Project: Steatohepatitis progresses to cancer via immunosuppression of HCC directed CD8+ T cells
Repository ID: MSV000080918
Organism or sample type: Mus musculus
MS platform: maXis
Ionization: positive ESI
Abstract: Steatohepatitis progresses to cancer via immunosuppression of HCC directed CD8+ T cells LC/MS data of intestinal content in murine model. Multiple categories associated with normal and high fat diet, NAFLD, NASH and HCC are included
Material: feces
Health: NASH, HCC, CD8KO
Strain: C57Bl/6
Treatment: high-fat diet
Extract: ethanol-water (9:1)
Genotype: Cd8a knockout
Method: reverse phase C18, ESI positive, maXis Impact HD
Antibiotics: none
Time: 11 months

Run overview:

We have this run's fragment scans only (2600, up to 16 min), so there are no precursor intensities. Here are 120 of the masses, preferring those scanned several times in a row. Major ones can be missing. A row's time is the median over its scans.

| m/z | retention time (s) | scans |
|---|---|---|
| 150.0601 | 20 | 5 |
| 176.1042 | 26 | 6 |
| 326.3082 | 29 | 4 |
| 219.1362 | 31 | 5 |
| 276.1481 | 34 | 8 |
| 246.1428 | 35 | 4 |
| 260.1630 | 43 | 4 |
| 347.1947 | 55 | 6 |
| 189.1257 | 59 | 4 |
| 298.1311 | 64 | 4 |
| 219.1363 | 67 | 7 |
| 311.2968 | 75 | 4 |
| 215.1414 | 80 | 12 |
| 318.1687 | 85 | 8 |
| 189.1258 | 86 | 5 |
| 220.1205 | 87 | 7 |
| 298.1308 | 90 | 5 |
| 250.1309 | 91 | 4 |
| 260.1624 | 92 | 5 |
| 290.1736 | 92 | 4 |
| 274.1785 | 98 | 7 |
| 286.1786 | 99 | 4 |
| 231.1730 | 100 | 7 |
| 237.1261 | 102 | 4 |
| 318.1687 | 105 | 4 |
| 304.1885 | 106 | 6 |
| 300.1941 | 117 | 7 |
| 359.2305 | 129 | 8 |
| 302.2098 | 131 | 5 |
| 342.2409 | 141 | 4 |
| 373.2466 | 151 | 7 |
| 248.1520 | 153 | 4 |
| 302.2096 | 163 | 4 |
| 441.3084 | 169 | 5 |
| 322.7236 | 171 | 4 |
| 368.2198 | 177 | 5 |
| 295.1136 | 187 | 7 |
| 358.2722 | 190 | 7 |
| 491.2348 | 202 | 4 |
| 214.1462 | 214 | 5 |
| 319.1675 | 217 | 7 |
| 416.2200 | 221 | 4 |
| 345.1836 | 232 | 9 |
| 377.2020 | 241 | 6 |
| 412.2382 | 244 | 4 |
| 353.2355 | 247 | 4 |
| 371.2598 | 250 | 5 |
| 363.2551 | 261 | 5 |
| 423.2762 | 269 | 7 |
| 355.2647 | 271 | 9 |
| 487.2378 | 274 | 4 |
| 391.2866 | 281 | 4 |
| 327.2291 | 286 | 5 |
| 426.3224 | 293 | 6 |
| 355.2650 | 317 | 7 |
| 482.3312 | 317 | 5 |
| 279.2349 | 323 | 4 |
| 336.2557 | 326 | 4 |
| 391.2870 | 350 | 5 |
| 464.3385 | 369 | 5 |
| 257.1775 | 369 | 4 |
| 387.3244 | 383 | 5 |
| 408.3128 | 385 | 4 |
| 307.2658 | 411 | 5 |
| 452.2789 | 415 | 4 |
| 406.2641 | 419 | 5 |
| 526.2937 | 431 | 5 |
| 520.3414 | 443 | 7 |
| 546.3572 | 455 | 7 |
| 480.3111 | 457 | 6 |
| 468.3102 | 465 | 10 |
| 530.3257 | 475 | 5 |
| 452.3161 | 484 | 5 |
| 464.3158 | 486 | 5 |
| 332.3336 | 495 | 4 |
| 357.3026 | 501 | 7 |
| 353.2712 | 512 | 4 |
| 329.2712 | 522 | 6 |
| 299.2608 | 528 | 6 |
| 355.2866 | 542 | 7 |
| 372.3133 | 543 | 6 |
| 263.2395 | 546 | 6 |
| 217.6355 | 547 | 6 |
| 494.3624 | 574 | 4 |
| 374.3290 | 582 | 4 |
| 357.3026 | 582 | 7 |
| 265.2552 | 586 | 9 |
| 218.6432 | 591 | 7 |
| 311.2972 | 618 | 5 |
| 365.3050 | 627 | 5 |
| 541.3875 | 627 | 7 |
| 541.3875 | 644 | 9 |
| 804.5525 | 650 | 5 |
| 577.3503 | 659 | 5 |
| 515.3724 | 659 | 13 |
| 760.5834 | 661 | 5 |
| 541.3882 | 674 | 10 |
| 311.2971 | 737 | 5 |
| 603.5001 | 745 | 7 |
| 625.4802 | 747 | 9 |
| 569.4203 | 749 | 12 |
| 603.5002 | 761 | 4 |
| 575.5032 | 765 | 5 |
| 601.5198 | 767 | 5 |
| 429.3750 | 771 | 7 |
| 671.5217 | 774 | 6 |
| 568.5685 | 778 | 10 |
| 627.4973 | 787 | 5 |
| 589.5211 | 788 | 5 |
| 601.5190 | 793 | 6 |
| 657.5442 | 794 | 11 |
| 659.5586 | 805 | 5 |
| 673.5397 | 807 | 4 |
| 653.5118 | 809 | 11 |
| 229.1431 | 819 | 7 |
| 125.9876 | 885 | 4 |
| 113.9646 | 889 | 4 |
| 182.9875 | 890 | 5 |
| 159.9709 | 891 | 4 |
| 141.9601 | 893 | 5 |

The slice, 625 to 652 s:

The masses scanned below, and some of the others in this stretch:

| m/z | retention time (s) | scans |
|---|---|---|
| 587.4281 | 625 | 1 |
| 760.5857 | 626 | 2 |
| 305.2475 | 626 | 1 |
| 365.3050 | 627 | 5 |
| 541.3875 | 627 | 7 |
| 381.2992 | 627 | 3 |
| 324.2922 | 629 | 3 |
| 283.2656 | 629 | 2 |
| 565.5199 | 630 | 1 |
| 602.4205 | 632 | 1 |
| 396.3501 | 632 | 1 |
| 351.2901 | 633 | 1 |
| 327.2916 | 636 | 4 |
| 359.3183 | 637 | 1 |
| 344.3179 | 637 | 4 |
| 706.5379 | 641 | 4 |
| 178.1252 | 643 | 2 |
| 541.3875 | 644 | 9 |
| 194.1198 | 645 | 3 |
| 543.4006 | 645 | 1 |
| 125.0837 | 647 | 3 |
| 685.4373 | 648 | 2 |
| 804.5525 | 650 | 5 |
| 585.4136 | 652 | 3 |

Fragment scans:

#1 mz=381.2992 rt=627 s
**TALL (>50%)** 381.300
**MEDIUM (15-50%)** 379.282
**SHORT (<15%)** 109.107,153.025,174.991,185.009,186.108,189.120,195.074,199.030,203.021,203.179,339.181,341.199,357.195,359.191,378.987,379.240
Best ion formula, uncertain: C21H42NaO4+. A better scan would help confirm this.

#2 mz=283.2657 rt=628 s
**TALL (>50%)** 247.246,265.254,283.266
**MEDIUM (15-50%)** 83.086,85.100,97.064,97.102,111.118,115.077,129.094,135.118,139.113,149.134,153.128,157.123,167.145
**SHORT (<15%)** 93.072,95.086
Ion formula C18H35O2+; adduct and structure open. May be an in-source fragment. Estimated probability 1.00.
Peaks:
- 83.086 C6H11+
- 85.100 C6H13+
- 95.086 C7H11+
- 97.064 C6H9O+
- 97.102 C7H13+
- 111.118 C8H15+
- 115.077 C6H11O2+
- 135.118 C10H15+
- 139.113 C9H15O+
- 149.134 C11H17+
- 153.128 C10H17O+
- 157.123 C9H17O2+
- 167.145 C11H19O+
- 247.246 C18H31+
- 265.254 C18H33O+
- 283.266 C18H35O2+ precursor

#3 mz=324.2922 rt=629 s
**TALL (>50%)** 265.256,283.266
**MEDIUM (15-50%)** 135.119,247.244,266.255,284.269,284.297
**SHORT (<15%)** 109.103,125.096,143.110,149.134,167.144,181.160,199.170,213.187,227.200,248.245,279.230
Best ion formula, uncertain: C20H38NO2+. A better scan would help confirm this. Estimated probability 0.87.
Peaks:
- 109.103 C8H13+
- 125.096 C8H13O+
- 135.119 C10H15+
- 149.134 C11H17+
- 167.144 C11H19O+
- 181.160 C12H21O+
- 199.170 C12H23O2+
- 213.187 C13H25O2+
- 227.200 C14H27O2+
- 247.244 C18H31+
- 265.256 C18H33O+
- 279.230 C18H31O2+
- 283.266 C18H35O2+

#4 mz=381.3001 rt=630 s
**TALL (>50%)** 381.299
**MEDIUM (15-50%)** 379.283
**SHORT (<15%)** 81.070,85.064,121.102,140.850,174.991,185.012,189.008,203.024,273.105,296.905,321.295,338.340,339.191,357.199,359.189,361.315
Best ion formula, uncertain: C21H42NaO4+. A better scan would help confirm this.

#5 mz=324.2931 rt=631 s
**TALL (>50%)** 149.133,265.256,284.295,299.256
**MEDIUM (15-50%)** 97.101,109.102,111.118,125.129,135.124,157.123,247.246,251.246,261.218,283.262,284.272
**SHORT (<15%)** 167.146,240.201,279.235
Best ion formula, uncertain: C20H38NO2+. Estimated probability 0.53.
Peaks:
- 97.101 C7H13+
- 109.102 C8H13+
- 111.118 C8H15+
- 149.133 C11H17+
- 157.123 C9H17O2+
- 167.146 C11H19O+
- 247.246 C18H31+
- 265.256 C18H33O+
- 279.235 C18H31O2+
- 283.262 C18H35O2+

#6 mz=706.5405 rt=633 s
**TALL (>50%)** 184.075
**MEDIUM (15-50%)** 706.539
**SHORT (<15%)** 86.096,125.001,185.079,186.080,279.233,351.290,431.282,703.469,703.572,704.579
phosphatidylcholine; PC 30:0; C38H76NO8P; [M+H]+.
Peaks:
- 125.001 C2H6O4P+
- 706.539 C38H77NO8P+ precursor

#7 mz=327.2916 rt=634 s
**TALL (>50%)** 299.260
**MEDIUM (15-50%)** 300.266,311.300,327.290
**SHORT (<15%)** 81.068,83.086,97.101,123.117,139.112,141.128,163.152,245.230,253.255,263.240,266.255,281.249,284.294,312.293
Best ion formula, uncertain: C20H39O3+. Estimated probability 0.78.
Peaks:
- 83.086 C6H11+
- 97.101 C7H13+
- 123.117 C9H15+
- 139.112 C9H15O+
- 141.128 C9H17O+
- 245.230 C18H29+
- 253.255 C17H33O+
- 263.240 C18H31O+
- 281.249 C18H33O2+
- 299.260 C18H35O3+
- 327.290 C20H39O3+ precursor

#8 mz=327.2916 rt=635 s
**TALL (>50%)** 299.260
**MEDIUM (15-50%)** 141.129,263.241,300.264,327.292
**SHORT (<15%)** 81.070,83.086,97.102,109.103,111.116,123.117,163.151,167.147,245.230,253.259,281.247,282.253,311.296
Best ion formula, uncertain: C20H39O3+. A better scan would help confirm this. Estimated probability 0.80.
Peaks:
- 81.070 C6H9+
- 83.086 C6H11+
- 97.102 C7H13+
- 109.103 C8H13+
- 111.116 C8H15+
- 123.117 C9H15+
- 141.129 C9H17O+
- 245.230 C18H29+
- 263.241 C18H31O+
- 281.247 C18H33O2+
- 299.260 C18H35O3+
- 327.292 C20H39O3+ precursor

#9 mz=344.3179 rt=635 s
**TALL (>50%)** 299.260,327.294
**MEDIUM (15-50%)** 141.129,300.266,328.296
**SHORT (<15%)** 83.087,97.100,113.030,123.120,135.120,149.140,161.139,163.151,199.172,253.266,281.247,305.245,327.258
Ion C20H42NO3+, likely [M+NH4]+ of C20H38O3; structure open. Estimated probability 0.94.
Peaks:
- 83.087 C6H11+
- 97.100 C7H13+
- 141.129 C9H17O+
- 199.172 C12H23O2+
- 281.247 C18H33O2+
- 299.260 C18H35O3+
- 327.294 C20H39O3+
Possible structures for C20H38O3 [M+NH4]+ (probability):
- ethyl 10-oxooctadecanoate, CCCCCCCCC(=O)CCCCCCCCC(=O)OCC, p=0.15
- none of these, p=0.85

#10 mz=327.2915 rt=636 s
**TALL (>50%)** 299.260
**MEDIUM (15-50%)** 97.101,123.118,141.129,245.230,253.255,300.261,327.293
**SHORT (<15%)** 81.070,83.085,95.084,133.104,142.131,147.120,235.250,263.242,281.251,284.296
Comes out with scan 9, and the two masses fit one molecule, C20H38O3, as [M+NH4]+ there and [M+H]+ here. The ion is then C20H39O3+.
Peaks:
- 81.070 C6H9+
- 83.085 C6H11+
- 95.084 C7H11+
- 97.101 C7H13+
- 123.118 C9H15+
- 141.129 C9H17O+
- 245.230 C18H29+
- 253.255 C17H33O+
- 263.242 C18H31O+
- 281.251 C18H33O2+
- 299.260 C18H35O3+
- 327.293 C20H39O3+ precursor
Possible structures for C20H38O3 [M+H]+ (probability):
- ethyl 10-oxooctadecanoate, CCCCCCCCC(=O)CCCCCCCCC(=O)OCC, p=0.25
- none of these, p=0.75

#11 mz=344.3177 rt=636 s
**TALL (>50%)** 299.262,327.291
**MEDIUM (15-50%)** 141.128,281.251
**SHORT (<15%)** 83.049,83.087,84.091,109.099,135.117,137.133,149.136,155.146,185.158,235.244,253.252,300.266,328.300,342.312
Ion C20H42NO3+, likely [M+NH4]+ of C20H38O3; structure open. Estimated probability 0.92. Likely class: Fatty Acyls.
Peaks:
- 83.049 C5H7O+
- 83.087 C6H11+
- 135.117 C10H15+
- 137.133 C10H17+
- 141.128 C9H17O+
- 155.146 C10H19O+
- 235.244 C17H31+
- 253.252 C17H33O+
- 281.251 C18H33O2+
- 299.262 C18H35O3+
- 327.291 C20H39O3+
Possible structures for C20H38O3 [M+NH4]+ (probability):
- ethyl 10-oxooctadecanoate, CCCCCCCCC(=O)CCCCCCCCC(=O)OCC, p=0.15
- none of these, p=0.85

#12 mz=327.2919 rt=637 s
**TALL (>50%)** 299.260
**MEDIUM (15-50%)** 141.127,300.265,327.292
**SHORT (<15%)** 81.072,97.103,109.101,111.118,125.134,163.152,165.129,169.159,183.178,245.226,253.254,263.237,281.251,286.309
Comes out with scan 9, and together they fit one molecule, C20H38O3, as [M+NH4]+ there and [M+H]+ here. The ion is then C20H39O3+.
Peaks:
- 81.072 C6H9+
- 97.103 C7H13+
- 109.101 C8H13+
- 111.118 C8H15+
- 125.134 C9H17+
- 141.127 C9H17O+
- 165.129 C11H17O+
- 169.159 C11H21O+
- 245.226 C18H29+
- 253.254 C17H33O+
- 263.237 C18H31O+
- 281.251 C18H33O2+
- 299.260 C18H35O3+
- 327.292 C20H39O3+ precursor
Possible structures for C20H38O3 [M+H]+ (probability):
- ethyl 10-oxooctadecanoate, CCCCCCCCC(=O)CCCCCCCCC(=O)OCC, p=0.25
- none of these, p=0.75

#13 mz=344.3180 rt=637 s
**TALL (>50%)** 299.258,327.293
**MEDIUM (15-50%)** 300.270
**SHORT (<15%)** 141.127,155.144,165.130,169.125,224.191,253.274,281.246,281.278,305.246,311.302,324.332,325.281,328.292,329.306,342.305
Best ion formula, uncertain: C20H42NO3+. Estimated probability 0.76.
Peaks:
- 141.127 C9H17O+
- 155.144 C10H19O+
- 165.130 C11H17O+
- 169.125 C10H17O2+
- 281.246 C18H33O2+
- 299.258 C18H35O3+
- 327.293 C20H39O3+
Possible structures for C20H38O3 [M+NH4]+ (probability):
- ethyl 3-oxooctadecanoate, CCCCCCCCCCCCCCCC(=O)CC(=O)OCC, p=0.15
- decanoyl decanoate, CCCCCCCCCC(=O)OC(=O)CCCCCCCCC, p=0.04
- none of these, p=0.81

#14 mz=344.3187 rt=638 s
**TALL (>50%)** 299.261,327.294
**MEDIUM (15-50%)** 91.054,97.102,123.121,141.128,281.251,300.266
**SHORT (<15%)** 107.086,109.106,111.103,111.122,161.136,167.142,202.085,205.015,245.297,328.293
Ion C20H42NO3+, likely [M+NH4]+ of C20H38O3; structure open. Estimated probability 0.91. Likely class: Fatty Acyls.
Peaks:
- 91.054 C7H7+
- 97.102 C7H13+
- 107.086 C8H11+
- 141.128 C9H17O+
- 281.251 C18H33O2+
- 299.261 C18H35O3+
- 327.294 C20H39O3+
Possible structures for C20H38O3 [M+NH4]+ (probability):
- ethyl 10-oxooctadecanoate, CCCCCCCCC(=O)CCCCCCCCC(=O)OCC, p=0.15
- none of these, p=0.85

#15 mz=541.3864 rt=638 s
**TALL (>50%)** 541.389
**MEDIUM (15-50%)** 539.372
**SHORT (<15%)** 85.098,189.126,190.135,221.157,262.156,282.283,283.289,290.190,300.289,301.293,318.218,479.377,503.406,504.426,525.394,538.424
Formula candidates: C29H53N2O7+ 0.34. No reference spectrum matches.

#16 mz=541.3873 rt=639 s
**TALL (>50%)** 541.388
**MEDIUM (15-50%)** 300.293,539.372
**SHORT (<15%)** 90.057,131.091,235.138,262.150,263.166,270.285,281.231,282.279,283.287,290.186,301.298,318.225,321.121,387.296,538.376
Best ion formula, uncertain: C34H53O5+. A better scan would help confirm this.

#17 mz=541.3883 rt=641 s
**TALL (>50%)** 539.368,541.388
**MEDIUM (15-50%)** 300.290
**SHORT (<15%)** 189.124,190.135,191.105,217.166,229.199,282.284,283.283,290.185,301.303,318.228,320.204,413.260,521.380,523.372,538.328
Best ion formula, uncertain: C34H53O5+. A better scan would help confirm this.

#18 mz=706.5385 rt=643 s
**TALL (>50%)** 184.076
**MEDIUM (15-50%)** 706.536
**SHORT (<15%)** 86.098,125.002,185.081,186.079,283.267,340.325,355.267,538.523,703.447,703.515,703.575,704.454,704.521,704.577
Fragments are those of a phosphatidylcholine. Mass fits PC 30:0, C38H76NO8P, as [M+H]+.
Peaks:
- 340.325 C21H42NO2+
- 706.536 C38H77NO8P+ precursor

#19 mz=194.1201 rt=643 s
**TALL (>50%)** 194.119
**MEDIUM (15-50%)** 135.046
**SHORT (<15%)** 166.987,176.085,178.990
Ion formula C11H16NO2+; adduct and structure open. A better scan would help confirm this. Estimated probability 0.90.
Peaks:
- 135.046 C8H7O2+
- 194.119 C11H16NO2+ precursor

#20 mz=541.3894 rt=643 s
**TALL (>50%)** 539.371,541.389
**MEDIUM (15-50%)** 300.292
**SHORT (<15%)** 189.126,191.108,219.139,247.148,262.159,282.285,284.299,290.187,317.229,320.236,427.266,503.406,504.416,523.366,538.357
Best ion formula, uncertain: C34H53O5+. A better scan would help confirm this.

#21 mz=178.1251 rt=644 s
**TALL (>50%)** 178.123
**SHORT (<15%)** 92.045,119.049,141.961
Ion formula C11H16NO+; adduct and structure open. A better scan would help confirm this. Estimated probability 0.95.
Peaks:
- 119.049 C8H7O+
- 178.123 C11H16NO+ precursor

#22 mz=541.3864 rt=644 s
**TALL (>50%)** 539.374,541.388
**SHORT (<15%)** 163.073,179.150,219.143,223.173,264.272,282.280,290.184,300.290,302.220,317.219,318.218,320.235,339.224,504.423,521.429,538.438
Best ion formula, uncertain: C34H53O5+. A better scan would help confirm this.

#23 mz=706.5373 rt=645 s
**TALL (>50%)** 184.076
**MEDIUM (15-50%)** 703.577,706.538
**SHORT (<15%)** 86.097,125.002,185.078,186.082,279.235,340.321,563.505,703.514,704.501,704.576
[M+H]+ of PC 30:0, C38H76NO8P (rule-based lipid annotation).
Peaks:
- 125.002 C2H6O4P+
- 706.538 C38H77NO8P+ precursor

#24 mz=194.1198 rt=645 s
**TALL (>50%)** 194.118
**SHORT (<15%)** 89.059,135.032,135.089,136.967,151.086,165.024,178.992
Best ion formula, uncertain: C11H16NO2+. A better scan would help confirm this.

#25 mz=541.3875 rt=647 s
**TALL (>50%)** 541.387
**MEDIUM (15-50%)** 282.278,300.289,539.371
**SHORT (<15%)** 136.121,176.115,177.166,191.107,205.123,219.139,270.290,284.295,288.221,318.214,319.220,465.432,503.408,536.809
Best ion formula, uncertain: C34H53O5+. A better scan would help confirm this.

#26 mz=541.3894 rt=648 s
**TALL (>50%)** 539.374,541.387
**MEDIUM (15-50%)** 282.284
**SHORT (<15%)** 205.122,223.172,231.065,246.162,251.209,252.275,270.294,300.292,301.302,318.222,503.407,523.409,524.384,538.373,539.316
Best ion formula, uncertain: C34H53O5+. A better scan would help confirm this.

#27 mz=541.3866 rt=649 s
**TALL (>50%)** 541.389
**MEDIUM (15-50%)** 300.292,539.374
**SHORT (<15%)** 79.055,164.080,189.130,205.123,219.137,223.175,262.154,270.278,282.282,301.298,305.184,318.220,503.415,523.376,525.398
Best ion formula, uncertain: C34H53O5+. A better scan would help confirm this.

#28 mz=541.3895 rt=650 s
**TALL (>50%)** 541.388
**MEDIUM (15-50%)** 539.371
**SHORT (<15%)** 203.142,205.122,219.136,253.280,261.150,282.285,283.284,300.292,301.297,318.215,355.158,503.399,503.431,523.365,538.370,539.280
Best ion formula, uncertain: C34H53O5+. A better scan would help confirm this.

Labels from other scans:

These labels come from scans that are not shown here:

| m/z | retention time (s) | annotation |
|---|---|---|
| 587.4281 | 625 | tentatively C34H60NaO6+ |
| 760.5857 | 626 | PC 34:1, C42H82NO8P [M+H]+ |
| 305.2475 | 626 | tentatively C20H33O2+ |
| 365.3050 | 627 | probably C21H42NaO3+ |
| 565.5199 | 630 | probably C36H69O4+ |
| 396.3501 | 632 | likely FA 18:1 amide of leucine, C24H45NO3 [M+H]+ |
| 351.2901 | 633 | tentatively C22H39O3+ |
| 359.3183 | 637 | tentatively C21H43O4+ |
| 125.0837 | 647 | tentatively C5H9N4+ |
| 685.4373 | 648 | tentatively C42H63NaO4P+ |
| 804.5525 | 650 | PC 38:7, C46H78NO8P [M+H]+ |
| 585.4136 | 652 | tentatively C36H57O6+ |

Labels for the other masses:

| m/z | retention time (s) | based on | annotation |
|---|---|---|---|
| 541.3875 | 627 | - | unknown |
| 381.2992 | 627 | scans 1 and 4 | tentatively C21H42NaO4+ |
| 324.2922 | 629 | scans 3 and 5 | tentatively C20H38NO2+ |
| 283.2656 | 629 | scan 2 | C18H35O2+ |
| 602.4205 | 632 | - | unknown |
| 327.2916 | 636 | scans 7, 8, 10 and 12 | probably C20H38O3 [M+H]+ |
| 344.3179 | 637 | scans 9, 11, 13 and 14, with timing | probably [M+NH4]+ of the molecule that gives 327.2916 (C20H38O3) |
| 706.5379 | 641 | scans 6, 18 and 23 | PC 30:0, C38H76NO8P [M+H]+ |
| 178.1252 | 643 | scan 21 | probably C11H16NO+ |
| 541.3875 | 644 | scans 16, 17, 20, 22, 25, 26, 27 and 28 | tentatively C34H53O5+ |
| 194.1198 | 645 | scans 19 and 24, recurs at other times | probably C11H16NO2+ (perhaps background, or a peak's tail) |
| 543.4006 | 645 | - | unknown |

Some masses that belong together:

- At 636 s, 2 masses probably come from one molecule, C20H38O3: 327.2916 [M+H]+ and 344.3179 [M+NH4]+.